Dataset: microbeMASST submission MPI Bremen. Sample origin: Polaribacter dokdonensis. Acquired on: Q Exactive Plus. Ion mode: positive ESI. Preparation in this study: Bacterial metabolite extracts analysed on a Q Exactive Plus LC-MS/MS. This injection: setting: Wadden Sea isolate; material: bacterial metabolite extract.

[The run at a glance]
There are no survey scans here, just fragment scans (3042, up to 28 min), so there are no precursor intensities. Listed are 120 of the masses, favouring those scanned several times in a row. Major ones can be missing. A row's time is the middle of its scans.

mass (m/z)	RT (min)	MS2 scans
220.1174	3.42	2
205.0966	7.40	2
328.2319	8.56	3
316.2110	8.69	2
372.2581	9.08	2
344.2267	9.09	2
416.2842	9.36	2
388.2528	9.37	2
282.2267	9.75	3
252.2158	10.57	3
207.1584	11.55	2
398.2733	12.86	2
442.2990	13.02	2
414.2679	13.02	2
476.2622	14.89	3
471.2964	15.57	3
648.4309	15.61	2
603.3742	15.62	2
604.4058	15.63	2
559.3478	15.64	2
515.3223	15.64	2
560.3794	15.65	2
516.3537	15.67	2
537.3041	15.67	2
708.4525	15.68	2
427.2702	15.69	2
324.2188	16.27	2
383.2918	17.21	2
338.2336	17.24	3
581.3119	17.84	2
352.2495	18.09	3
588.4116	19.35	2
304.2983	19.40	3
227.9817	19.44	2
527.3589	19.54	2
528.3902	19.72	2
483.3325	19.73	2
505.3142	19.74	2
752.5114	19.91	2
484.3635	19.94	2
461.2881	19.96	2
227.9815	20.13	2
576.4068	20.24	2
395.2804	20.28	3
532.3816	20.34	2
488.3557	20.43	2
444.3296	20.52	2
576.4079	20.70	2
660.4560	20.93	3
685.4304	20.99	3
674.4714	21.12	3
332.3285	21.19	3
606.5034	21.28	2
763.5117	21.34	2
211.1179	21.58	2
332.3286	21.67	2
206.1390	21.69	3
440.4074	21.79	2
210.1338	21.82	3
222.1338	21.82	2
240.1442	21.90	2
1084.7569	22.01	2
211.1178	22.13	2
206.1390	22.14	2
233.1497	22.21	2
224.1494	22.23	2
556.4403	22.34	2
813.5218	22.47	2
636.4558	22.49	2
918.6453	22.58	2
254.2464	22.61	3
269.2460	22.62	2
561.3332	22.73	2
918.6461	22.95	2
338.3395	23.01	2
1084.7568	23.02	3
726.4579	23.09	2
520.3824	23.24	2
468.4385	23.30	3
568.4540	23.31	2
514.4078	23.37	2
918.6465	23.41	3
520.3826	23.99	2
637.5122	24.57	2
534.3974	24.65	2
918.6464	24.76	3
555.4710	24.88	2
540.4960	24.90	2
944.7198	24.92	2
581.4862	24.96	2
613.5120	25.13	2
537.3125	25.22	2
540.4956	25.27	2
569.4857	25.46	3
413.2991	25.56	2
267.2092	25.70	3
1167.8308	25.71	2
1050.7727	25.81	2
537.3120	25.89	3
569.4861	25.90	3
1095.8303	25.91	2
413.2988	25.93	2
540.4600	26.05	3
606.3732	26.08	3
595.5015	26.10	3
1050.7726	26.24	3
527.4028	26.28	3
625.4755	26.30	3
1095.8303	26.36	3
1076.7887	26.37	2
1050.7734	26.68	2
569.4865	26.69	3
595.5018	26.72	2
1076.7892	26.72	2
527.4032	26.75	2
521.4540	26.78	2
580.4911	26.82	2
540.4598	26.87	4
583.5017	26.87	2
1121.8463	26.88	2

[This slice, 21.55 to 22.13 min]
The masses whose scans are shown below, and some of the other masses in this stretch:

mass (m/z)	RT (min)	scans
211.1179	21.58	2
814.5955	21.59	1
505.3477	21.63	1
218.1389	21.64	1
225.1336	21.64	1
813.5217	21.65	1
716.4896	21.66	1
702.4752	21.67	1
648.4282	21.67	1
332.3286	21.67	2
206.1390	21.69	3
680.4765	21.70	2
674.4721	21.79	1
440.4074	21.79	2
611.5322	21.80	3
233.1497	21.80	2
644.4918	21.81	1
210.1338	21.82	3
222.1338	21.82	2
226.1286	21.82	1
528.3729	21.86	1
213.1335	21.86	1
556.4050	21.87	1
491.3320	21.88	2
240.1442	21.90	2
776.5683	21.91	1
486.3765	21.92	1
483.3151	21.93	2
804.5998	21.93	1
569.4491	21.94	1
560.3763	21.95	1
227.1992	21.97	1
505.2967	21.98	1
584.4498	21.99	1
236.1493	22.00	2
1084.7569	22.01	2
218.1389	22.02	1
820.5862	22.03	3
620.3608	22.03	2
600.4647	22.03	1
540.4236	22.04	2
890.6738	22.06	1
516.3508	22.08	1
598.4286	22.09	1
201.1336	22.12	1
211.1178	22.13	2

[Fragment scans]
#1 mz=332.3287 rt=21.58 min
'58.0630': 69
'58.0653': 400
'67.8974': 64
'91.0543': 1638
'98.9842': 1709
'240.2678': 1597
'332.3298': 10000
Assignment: Benzyl-dimethyl-tetradecylammonium, CCCCCCCCCCCCCC[N+](C)(C)Cc1ccccc1 or a close isomer (C23H42N, [M]+). Estimated probability 0.96. Class: Benzene and substituted derivatives.
Assigned peaks:
- 58.0653 = C3H8N+
- 91.0543 = C7H7+
- 240.2678 = C16H34N+ loss of C7H8
- 332.3298 = C23H42N+ (precursor)

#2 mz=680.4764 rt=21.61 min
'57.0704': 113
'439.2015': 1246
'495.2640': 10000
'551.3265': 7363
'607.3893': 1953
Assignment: Tentatively Tris(2,4-di-tert-butylphenyl)phosphate, CC(C)(C)c1ccc(OP(=O)(Oc2ccc(C(C)(C)C)cc2C(C)(C)C)Oc2ccc(C(C)(C)C)cc2C(C)(C)C)c(C(C)(C)C)c1 (C42H63O4P, [M+NH4]+). Estimated probability 0.63.
Assigned peaks:
- 439.2015 = C26H32O4P+
- 495.2640 = C30H40O4P+ loss of C12H27N
- 551.3265 = C34H48O4P+ loss of C8H19N
- 607.3893 = C38H56O4P+ loss of C4H11N
Candidates for C42H63O4P [M+NH4]+, with the chance of each:
- Tris(2,4-di-tert-butylphenyl)phosphate, CC(C)(C)c1ccc(OP(=O)(Oc2ccc(C(C)(C)C)cc2C(C)(C)C)Oc2ccc(C(C)(C)C)cc2C(C)(C)C)c(C(C)(C)C)c1: 0.63
- none of these: 0.37

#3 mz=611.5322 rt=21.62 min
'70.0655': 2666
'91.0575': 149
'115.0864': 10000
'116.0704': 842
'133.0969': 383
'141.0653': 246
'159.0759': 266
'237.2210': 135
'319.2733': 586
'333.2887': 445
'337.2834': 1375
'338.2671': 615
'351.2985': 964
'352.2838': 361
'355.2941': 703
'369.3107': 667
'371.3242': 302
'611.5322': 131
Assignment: Ion C36H71N2O5+, likely [M+H]+ of C36H70N2O5; structure open. Estimated probability 1.00. Class: Carboxylic acids and derivatives.
Assigned peaks:
- 70.0655 = C4H8N+
- 115.0864 = C5H11N2O+
- 116.0704 = C5H10NO2+
- 319.2733 = C20H35N2O+
- 333.2887 = C21H37N2O+
- 337.2834 = C20H37N2O2+
- 355.2941 = C20H39N2O3+
- 369.3107 = C21H41N2O3+
- 611.5322 = C36H71N2O5+ (precursor)
Candidates for C36H70N2O5 [M+H]+, with the chance of each:
- CCCCCCCCCCCCCCCC(=O)OC(CCCCCCC)CCCCCCC(=O)NC(CCCN)C(=O)O: 0.09
- CCCCCCCCCCCCCC(CC(=O)NC(CCCN)C(=O)O)OC(=O)CCCCCCCCCCCC(C)C (in silico): 0.04
- none of these: 0.87

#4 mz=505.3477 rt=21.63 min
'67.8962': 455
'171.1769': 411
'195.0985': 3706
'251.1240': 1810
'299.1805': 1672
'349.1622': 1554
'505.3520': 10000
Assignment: Tentative composition C28H50NaO6+. Estimated probability 0.53.
Assigned peaks:
- 195.0985 = C9H16NaO3+
- 251.1240 = C12H20NaO4+
- 349.1622 = C17H26NaO6+ loss of C11H24
- 505.3520 = C28H50NaO6+ (precursor)

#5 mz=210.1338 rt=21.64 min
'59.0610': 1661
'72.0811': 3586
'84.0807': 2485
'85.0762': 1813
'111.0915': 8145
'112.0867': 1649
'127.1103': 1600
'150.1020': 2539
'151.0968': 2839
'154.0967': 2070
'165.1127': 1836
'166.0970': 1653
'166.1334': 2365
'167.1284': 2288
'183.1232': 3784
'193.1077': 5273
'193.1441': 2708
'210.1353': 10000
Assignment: Ion formula C9H16N5O+; adduct and structure open. Estimated probability 0.93.
Assigned peaks:
- 59.0610 = C2H7N2+ loss of C7H9N3O
- 72.0811 = C4H10N+ loss of C5H6N4O
- 84.0807 = C5H10N+ loss of C4H6N4O
- 85.0762 = C4H9N2+ loss of C5H7N3O
- 111.0915 = C6H11N2+ loss of C3H5N3O
- 112.0867 = C5H10N3+ loss of C4H6N2O
- 150.1020 = C8H12N3+ loss of CH4N2O
- 151.0968 = C7H11N4+ loss of C2H5NO
- 154.0967 = C7H12N3O+ loss of C2H4N2
- 165.1127 = C8H13N4+ loss of CH3NO
- 166.0970 = C8H12N3O+ loss of CH4N2
- 167.1284 = C8H15N4+ loss of HNCO
- 183.1232 = C8H15N4O+ loss of HCN
- 193.1077 = C9H13N4O+ loss of NH3
- 210.1353 = C9H16N5O+ (precursor)

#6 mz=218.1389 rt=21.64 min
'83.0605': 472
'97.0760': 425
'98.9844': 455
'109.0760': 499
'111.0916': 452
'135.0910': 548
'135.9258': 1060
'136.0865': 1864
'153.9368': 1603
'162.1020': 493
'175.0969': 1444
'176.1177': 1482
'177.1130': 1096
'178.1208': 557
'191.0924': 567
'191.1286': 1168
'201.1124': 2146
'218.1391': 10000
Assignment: Ion formula C11H16N5+; adduct and structure open. Estimated probability 0.98.
Assigned peaks:
- 83.0605 = C4H7N2+ loss of C7H9N3
- 97.0760 = C5H9N2+ loss of C6H7N3
- 109.0760 = C6H9N2+ loss of C5H7N3
- 111.0916 = C6H11N2+ loss of C5H5N3
- 135.0910 = C8H11N2+ loss of C3H5N3
- 136.0865 = C7H10N3+ loss of C4H6N2
- 162.1020 = C9H12N3+ loss of C2H4N2
- 175.0969 = C9H11N4+ loss of C2H5N
- 176.1177 = C10H14N3+ loss of CH2N2
- 178.1208 = C9H14N4+•
- 191.1286 = C10H15N4+ loss of HCN
- 201.1124 = C11H13N4+ loss of NH3
- 218.1391 = C11H16N5+ (precursor)

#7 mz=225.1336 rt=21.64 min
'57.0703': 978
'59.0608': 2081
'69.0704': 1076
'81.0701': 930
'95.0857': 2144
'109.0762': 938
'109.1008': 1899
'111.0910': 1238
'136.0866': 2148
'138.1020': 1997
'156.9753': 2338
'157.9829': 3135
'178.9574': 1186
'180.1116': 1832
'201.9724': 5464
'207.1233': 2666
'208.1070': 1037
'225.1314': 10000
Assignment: Mass differences fit NH3 to 208.1070, H2O to 207.1233. Low-mass fragments fit 138.1020 C7H12N3+, 136.0866 C7H10N3+, 111.0910 C6H11N2+, 109.0762 C6H9N2+, 59.0608 C2H7N2+, 57.0703 C4H9+. No formula scored well. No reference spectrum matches.

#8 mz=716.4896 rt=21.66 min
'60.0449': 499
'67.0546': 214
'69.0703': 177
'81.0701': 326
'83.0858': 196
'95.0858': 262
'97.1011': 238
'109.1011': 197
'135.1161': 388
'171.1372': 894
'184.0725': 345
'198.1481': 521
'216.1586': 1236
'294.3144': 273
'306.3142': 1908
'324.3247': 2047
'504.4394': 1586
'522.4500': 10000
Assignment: Tentative composition C38H70NO11+. This spectrum alone may not be enough to confirm it. Estimated probability 0.50.
Assigned peaks:
- 171.1372 = C10H19O2+
- 198.1481 = C11H20NO2+
- 216.1586 = C11H22NO3+
- 306.3142 = C21H40N+
- 324.3247 = C21H42NO+
- 504.4394 = C32H58NO3+
- 522.4500 = C32H60NO4+ loss of C6H10O7

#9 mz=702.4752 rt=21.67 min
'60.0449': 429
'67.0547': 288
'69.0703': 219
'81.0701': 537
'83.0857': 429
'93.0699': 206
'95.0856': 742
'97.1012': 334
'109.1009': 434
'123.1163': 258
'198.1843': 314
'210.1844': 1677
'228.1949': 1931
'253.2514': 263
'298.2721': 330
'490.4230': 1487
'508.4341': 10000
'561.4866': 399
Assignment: Tentative composition C37H68NO11+. Estimated probability 0.61.
Assigned peaks:
- 60.0449 = C2H6NO+
- 81.0701 = C6H9+
- 83.0857 = C6H11+
- 95.0856 = C7H11+
- 109.1009 = C8H13+
- 210.1844 = C13H24NO+
- 228.1949 = C13H26NO2+
- 490.4230 = C31H56NO3+
- 508.4341 = C31H58NO4+ loss of C6H10O7

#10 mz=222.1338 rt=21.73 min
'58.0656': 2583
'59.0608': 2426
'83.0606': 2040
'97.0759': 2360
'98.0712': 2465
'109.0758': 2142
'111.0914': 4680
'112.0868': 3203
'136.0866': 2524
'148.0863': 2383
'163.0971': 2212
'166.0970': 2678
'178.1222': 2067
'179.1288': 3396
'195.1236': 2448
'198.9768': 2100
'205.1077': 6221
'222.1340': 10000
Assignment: Ion formula C10H16N5O+; adduct and structure open. This ion alone may not settle the call. Estimated probability 0.90.
Assigned peaks:
- 58.0656 = C3H8N+ loss of C7H8N4O
- 59.0608 = C2H7N2+ loss of C8H9N3O
- 83.0606 = C4H7N2+ loss of C6H9N3O
- 97.0759 = C5H9N2+ loss of C5H7N3O
- 98.0712 = C4H8N3+ loss of C6H8N2O
- 109.0758 = C6H9N2+ loss of C4H7N3O
- 111.0914 = C6H11N2+ loss of C4H5N3O
- 112.0868 = C5H10N3+ loss of C5H6N2O
- 136.0866 = C7H10N3+ loss of C3H6N2O
- 148.0863 = C8H10N3+ loss of C2H6N2O
- 163.0971 = C8H11N4+ loss of C2H5NO
- 166.0970 = C8H12N3O+ loss of C2H4N2
- 179.1288 = C9H15N4+ loss of HNCO
- 195.1236 = C9H15N4O+ loss of HCN
- 205.1077 = C10H13N4O+ loss of NH3
- 222.1340 = C10H16N5O+ (precursor)

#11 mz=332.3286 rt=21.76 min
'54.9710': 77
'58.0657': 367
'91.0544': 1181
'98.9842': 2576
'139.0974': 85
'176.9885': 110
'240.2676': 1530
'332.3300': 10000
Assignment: Benzyl-dimethyl-tetradecylammonium, CCCCCCCCCCCCCC[N+](C)(C)Cc1ccccc1 or a close isomer (C23H42N, [M]+). Estimated probability 0.96. Class: Benzene and substituted derivatives.
Assigned peaks:
- 58.0657 = C3H8N+
- 91.0544 = C7H7+
- 240.2676 = C16H34N+ loss of C7H8
- 332.3300 = C23H42N+ (precursor)

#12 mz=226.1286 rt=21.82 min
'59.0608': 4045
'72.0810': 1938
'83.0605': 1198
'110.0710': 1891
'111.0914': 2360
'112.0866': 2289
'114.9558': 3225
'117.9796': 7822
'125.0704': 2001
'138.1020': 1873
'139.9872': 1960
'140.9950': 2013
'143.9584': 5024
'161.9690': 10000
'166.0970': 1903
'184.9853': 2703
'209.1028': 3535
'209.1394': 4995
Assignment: Mass differences fit NH3 to 209.1028. Low-mass fragments fit 166.0970 C8H12N3O+, 138.1020 C7H12N3+, 125.0704 C6H9N2O+, 112.0866 C5H10N3+, 111.0914 C6H11N2+, 110.0710 C5H8N3+, 83.0605 C4H7N2+, 72.0810 C4H10N+, 59.0608 C2H7N2+. Commonly read as 110.0710 (histidine immonium), though other structures fit. No formula scored well. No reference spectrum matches.

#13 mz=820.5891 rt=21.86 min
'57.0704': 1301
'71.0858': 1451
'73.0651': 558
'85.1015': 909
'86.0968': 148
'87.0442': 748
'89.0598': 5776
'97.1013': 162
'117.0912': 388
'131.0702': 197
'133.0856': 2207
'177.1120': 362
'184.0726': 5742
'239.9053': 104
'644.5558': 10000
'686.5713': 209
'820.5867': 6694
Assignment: Low-mass fragments fit 133.0856 C6H13O3+, 89.0598 C4H9O2+, 87.0442 C4H7O2+, 85.1015 C6H13+, 73.0651 C4H9O+, 71.0858 C5H11+. Commonly read as 133.0856 (polyethylene glycol unit), 89.0598 (polyethylene glycol unit), though other structures fit. No formula scored well. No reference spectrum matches.

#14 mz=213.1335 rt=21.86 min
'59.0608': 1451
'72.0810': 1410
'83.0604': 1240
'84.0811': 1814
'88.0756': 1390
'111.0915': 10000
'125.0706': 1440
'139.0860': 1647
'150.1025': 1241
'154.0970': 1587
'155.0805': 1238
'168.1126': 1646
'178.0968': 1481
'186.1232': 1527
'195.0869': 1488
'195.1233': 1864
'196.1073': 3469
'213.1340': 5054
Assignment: Tentative composition C9H17N4O2+. Estimated probability 0.78.
Assigned peaks:
- 59.0608 = C2H7N2+ loss of C7H10N2O2
- 72.0810 = C4H10N+ loss of C5H7N3O2
- 83.0604 = C4H7N2+ loss of C5H10N2O2
- 84.0811 = C5H10N+ loss of C4H7N3O2
- 88.0756 = C4H10NO+ loss of C5H7N3O
- 111.0915 = C6H11N2+ loss of C3H6N2O2
- 125.0706 = C6H9N2O+ loss of C3H8N2O
- 139.0860 = C7H11N2O+ loss of C2H6N2O
- 150.1025 = C8H12N3+ loss of CH5NO2
- 154.0970 = C7H12N3O+ loss of C2H5NO
- 155.0805 = C7H11N2O2+ loss of C2H6N2
- 168.1126 = C8H14N3O+ loss of CH3NO
- 178.0968 = C9H12N3O+ loss of H2O + NH3
- 186.1232 = C8H16N3O2+ loss of HCN
- 195.1233 = C9H15N4O+ loss of H2O
- 196.1073 = C9H14N3O2+ loss of NH3
- 213.1340 = C9H17N4O2+ (precursor)

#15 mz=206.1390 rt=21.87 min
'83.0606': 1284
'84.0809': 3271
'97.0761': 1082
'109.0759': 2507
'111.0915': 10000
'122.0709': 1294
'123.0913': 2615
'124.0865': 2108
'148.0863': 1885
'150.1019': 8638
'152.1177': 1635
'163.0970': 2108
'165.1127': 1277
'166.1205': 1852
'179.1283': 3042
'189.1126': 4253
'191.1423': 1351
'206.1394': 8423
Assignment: Ion formula C10H16N5+; adduct and structure open. Estimated probability 0.93.
Assigned peaks:
- 83.0606 = C4H7N2+ loss of C6H9N3
- 84.0809 = C5H10N+ loss of C5H6N4
- 97.0761 = C5H9N2+ loss of C5H7N3
- 109.0759 = C6H9N2+ loss of C4H7N3
- 111.0915 = C6H11N2+ loss of C4H5N3
- 122.0709 = C6H8N3+ loss of C4H8N2
- 123.0913 = C7H11N2+ loss of C3H5N3
- 124.0865 = C6H10N3+ loss of C4H6N2
- 148.0863 = C8H10N3+ loss of C2H6N2
- 150.1019 = C8H12N3+ loss of C2H4N2
- 152.1177 = C8H14N3+ loss of C2H2N2
- 163.0970 = C8H11N4+ loss of C2H5N
- 165.1127 = C8H13N4+ loss of C2H3N
- 166.1205 = C8H14N4+•
- 179.1283 = C9H15N4+ loss of HCN
- 189.1126 = C10H13N4+ loss of NH3
- 206.1394 = C10H16N5+ (precursor)

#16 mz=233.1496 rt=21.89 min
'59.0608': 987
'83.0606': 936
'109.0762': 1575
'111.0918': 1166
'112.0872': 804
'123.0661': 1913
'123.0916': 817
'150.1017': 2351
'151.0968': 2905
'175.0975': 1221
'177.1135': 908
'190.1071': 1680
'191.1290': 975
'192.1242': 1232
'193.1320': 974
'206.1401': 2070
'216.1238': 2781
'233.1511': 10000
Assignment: Ion formula C11H17N6+; adduct and structure open. This scan alone may not settle the call. Estimated probability 0.97.
Assigned peaks:
- 59.0608 = C2H7N2+ loss of C9H10N4
- 83.0606 = C4H7N2+ loss of C7H10N4
- 109.0762 = C6H9N2+ loss of C5H8N4
- 111.0918 = C6H11N2+ loss of C5H6N4
- 112.0872 = C5H10N3+ loss of C6H7N3
- 123.0661 = C5H7N4+ loss of C6H10N2
- 123.0916 = C7H11N2+ loss of C4H6N4
- 150.1017 = C8H12N3+ loss of C3H5N3
- 151.0968 = C7H11N4+ loss of C4H6N2
- 175.0975 = C9H11N4+ loss of C2H6N2
- 191.1290 = C10H15N4+ loss of CH2N2
- 192.1242 = C9H14N5+ loss of C2H3N
- 193.1320 = C9H15N5+•
- 206.1401 = C10H16N5+ loss of HCN
- 216.1238 = C11H14N5+ loss of NH3
- 233.1511 = C11H17N6+ (precursor)

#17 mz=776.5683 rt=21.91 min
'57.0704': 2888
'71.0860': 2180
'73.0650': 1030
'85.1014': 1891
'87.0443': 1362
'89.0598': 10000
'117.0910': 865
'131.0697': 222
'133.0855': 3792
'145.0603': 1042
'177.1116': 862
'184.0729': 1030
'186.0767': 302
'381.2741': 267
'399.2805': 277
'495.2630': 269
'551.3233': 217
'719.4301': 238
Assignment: Ion C38H82NO14+, likely [M+NH4]+ of C38H78O14; structure open. Estimated probability 0.91. Class: Organooxygen compounds.
Assigned peaks:
- 57.0704 = C4H9+
- 71.0860 = C5H11+
- 73.0650 = C4H9O+
- 85.1014 = C6H13+
- 87.0443 = C4H7O2+
- 89.0598 = C4H9O2+
- 117.0910 = C6H13O2+
- 133.0855 = C6H13O3+
- 177.1116 = C8H17O4+
Candidates for C38H78O14 [M+NH4]+, with the chance of each:
- CCCCCCCCCCCCOCCOCCOCCOCCOCCOCCOCCOCCOCCOCCOCCOCCOCCO: 0.47
- none of these: 0.53

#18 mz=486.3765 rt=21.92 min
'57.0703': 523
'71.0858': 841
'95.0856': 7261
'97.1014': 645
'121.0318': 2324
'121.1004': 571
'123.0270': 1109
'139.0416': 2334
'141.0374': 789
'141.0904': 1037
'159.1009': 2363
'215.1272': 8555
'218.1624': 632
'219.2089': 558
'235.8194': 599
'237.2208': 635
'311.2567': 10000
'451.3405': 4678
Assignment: Ion formula C27H52NO6+; adduct and structure open. Estimated probability 0.97.
Assigned peaks:
- 57.0703 = C4H9+
- 71.0858 = C5H11+
- 95.0856 = C7H11+
- 97.1014 = C7H13+
- 121.1004 = C9H13+
- 141.0904 = C8H13O2+
- 159.1009 = C8H15O3+
- 215.1272 = C11H19O4+
- 237.2208 = C16H29O+
- 311.2567 = C19H35O3+ loss of C8H17NO3
- 451.3405 = C27H47O5+ loss of H2O + NH3

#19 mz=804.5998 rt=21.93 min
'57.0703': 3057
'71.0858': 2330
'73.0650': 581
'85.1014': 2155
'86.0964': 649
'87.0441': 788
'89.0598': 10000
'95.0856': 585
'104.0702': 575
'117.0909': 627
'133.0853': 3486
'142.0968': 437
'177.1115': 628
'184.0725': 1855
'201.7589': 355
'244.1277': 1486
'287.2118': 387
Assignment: Ion C40H86NO14+, likely [M+NH4]+ of C40H82O14; structure open. Estimated probability 0.93. Class: Organooxygen compounds.
Assigned peaks:
- 57.0703 = C4H9+
- 71.0858 = C5H11+
- 73.0650 = C4H9O+
- 85.1014 = C6H13+
- 87.0441 = C4H7O2+
- 89.0598 = C4H9O2+
- 95.0856 = C7H11+
- 117.0909 = C6H13O2+
- 133.0853 = C6H13O3+
- 177.1115 = C8H17O4+

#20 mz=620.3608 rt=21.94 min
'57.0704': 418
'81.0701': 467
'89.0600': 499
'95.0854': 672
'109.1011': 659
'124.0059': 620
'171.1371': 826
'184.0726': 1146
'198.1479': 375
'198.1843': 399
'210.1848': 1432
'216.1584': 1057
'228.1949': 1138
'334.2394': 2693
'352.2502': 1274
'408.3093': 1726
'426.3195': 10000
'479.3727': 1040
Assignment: Tentative composition C30H54NO12+. Estimated probability 0.77.
Assigned peaks:
- 57.0704 = C4H9+
- 81.0701 = C6H9+
- 89.0600 = C4H9O2+
- 95.0854 = C7H11+
- 109.1011 = C8H13+
- 171.1371 = C10H19O2+
- 210.1848 = C13H24NO+
- 216.1584 = C11H22NO3+
- 228.1949 = C13H26NO2+
- 408.3093 = C24H42NO4+
- 426.3195 = C24H44NO5+ loss of C6H10O7
- 479.3727 = C29H51O5+ loss of CH3NO7

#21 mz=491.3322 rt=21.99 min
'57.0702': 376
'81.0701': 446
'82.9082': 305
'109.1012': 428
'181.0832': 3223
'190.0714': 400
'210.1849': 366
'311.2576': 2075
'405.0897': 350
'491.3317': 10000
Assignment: Tentative composition C27H48NaO6+.
Assigned peaks:
- 57.0702 = C4H9+
- 81.0701 = C6H9+
- 109.1012 = C8H13+
- 181.0832 = C8H14NaO3+
- 311.2576 = C19H35O3+ loss of C8H13NaO3
- 491.3317 = C27H48NaO6+ (precursor)

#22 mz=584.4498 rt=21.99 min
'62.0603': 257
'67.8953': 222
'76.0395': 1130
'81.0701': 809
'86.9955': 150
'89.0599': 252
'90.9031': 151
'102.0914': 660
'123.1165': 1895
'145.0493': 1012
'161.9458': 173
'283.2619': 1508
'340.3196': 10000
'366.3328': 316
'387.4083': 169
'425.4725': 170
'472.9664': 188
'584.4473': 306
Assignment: Ion C33H62NO7+, likely [M+H]+ of C33H61NO7; structure open. Estimated probability 0.90. Class: Fatty Acyls.
Assigned peaks:
- 76.0395 = C2H6NO2+
- 81.0701 = C6H9+
- 102.0914 = C5H12NO+
- 123.1165 = C9H15+
- 145.0493 = C6H9O4+
- 283.2619 = C18H35O2+
- 340.3196 = C21H42NO2+
- 584.4473 = C33H62NO7+ (precursor)
Candidates for C33H61NO7 [M+H]+, with the chance of each:
- CCCCCCCCCCCCCCCC(=O)OCCN1C(C)(C)CC(OC(=O)CCC(=O)OCCO)CC1(C)C (in silico): 0.19
- none of these: 0.81

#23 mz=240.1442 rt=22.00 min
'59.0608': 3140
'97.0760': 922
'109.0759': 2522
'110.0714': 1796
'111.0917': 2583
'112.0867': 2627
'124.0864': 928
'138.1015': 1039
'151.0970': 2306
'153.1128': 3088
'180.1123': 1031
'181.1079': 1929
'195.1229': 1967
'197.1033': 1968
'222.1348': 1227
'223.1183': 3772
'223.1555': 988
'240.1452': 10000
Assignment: Ion formula C10H18N5O2+; adduct and structure open. Estimated probability 0.97.
Assigned peaks:
- 59.0608 = C2H7N2+ loss of C8H11N3O2
- 97.0760 = C5H9N2+ loss of C5H9N3O2
- 109.0759 = C6H9N2+ loss of C4H9N3O2
- 110.0714 = C5H8N3+ loss of C5H10N2O2
- 111.0917 = C6H11N2+ loss of C4H7N3O2
- 112.0867 = C5H10N3+ loss of C5H8N2O2
- 124.0864 = C6H10N3+ loss of C4H8N2O2
- 138.1015 = C7H12N3+ loss of C3H6N2O2
- 151.0970 = C7H11N4+ loss of C3H7NO2
- 153.1128 = C7H13N4+ loss of C3H5NO2
- 180.1123 = C9H14N3O+ loss of CH4N2O
- 181.1079 = C8H13N4O+ loss of C2H5NO
- 195.1229 = C9H15N4O+ loss of CH3NO
- 197.1033 = C8H13N4O2+ loss of C2H5N
- 222.1348 = C10H16N5O+ loss of H2O
- 223.1183 = C10H15N4O2+ loss of NH3
- 240.1452 = C10H18N5O2+ (precursor)

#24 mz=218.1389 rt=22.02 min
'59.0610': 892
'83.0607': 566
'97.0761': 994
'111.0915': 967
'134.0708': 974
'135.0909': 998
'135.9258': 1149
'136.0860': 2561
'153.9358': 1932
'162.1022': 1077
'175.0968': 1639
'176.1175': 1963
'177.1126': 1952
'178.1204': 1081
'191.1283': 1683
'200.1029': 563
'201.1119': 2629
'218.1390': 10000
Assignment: Ion formula C11H16N5+; adduct and structure open. Estimated probability 0.98.
Assigned peaks:
- 59.0610 = C2H7N2+ loss of C9H9N3
- 83.0607 = C4H7N2+ loss of C7H9N3
- 97.0761 = C5H9N2+ loss of C6H7N3
- 111.0915 = C6H11N2+ loss of C5H5N3
- 134.0708 = C7H8N3+ loss of C4H8N2
- 135.0909 = C8H11N2+ loss of C3H5N3
- 136.0860 = C7H10N3+ loss of C4H6N2
- 162.1022 = C9H12N3+ loss of C2H4N2
- 175.0968 = C9H11N4+ loss of C2H5N
- 176.1175 = C10H14N3+ loss of CH2N2
- 178.1204 = C9H14N4+•
- 191.1283 = C10H15N4+ loss of HCN
- 218.1390 = C11H16N5+ (precursor)

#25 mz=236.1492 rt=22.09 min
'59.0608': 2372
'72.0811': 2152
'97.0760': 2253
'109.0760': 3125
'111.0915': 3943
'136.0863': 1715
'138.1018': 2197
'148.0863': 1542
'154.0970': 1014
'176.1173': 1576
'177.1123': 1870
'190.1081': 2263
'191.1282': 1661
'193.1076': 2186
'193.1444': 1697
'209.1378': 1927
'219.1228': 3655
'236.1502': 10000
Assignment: Ion formula C11H18N5O+; adduct and structure open. This ion alone may not settle the call. Estimated probability 0.96.
Assigned peaks:
- 59.0608 = C2H7N2+ loss of C9H11N3O
- 72.0811 = C4H10N+ loss of C7H8N4O
- 97.0760 = C5H9N2+ loss of C6H9N3O
- 109.0760 = C6H9N2+ loss of C5H9N3O
- 111.0915 = C6H11N2+ loss of C5H7N3O
- 136.0863 = C7H10N3+ loss of C4H8N2O
- 138.1018 = C7H12N3+ loss of C4H6N2O
- 148.0863 = C8H10N3+ loss of C3H8N2O
- 154.0970 = C7H12N3O+ loss of C4H6N2
- 176.1173 = C10H14N3+ loss of CH4N2O
- 190.1081 = C9H12N5+ loss of C2H6O
- 191.1282 = C10H15N4+ loss of CH3NO
- 193.1076 = C9H13N4O+ loss of C2H5N
- 193.1444 = C10H17N4+ loss of HNCO
- 219.1228 = C11H15N4O+ loss of NH3
- 236.1502 = C11H18N5O+ (precursor)

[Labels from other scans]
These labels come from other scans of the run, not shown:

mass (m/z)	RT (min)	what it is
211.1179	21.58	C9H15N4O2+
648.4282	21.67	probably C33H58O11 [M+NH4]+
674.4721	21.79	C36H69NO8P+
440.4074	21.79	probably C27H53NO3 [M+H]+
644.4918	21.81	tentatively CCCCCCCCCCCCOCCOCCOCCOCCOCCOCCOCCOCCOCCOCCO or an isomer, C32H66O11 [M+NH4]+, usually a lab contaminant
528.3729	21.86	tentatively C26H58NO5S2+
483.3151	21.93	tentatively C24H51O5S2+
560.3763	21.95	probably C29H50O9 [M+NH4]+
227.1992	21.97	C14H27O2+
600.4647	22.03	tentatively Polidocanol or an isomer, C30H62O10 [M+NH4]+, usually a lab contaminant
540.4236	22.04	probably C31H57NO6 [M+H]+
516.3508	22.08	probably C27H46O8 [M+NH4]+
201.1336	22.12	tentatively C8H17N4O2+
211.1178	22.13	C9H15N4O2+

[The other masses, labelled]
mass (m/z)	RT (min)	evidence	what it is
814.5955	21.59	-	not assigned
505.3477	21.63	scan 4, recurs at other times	tentatively C28H50NaO6+ (perhaps background, or a peak's tail)
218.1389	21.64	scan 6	C11H16N5+
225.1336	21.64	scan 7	not assigned
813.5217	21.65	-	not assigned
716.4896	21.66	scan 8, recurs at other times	tentatively C38H70NO11+ (perhaps background, or a peak's tail)
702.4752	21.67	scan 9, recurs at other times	tentatively C37H68NO11+ (perhaps background, or a peak's tail)
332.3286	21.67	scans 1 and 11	Benzyl-dimethyl-tetradecylammonium or an isomer, C23H42N [M]+, usually a lab contaminant
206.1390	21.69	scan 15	C10H16N5+
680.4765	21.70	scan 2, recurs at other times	tentatively Tris(2,4-di-tert-butylphenyl)phosphate, C42H63O4P [M+NH4]+, usually a lab contaminant (perhaps background, or a peak's tail)
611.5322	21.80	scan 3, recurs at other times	probably C36H70N2O5 [M+H]+ (perhaps background, or a peak's tail)
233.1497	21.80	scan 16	probably C11H17N6+
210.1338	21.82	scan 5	C9H16N5O+
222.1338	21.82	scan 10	probably C10H16N5O+
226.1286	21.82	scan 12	not assigned
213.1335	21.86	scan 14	tentatively C9H17N4O2+
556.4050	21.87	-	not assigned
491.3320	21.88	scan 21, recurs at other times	tentatively C27H48NaO6+ (perhaps background, or a peak's tail)
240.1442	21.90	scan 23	C10H18N5O2+
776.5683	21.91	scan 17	probably C38H78O14 [M+NH4]+
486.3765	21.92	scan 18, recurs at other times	C27H52NO6+ (perhaps background, or a peak's tail)
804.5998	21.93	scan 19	probably C40H82O14 [M+NH4]+
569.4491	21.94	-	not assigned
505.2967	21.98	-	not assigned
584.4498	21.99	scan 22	probably C33H61NO7 [M+H]+
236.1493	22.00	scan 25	probably C11H18N5O+
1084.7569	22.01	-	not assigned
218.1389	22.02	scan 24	C11H16N5+
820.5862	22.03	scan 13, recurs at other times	not assigned (perhaps background, or a peak's tail)
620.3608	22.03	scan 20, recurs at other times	tentatively C30H54NO12+ (perhaps background, or a peak's tail)
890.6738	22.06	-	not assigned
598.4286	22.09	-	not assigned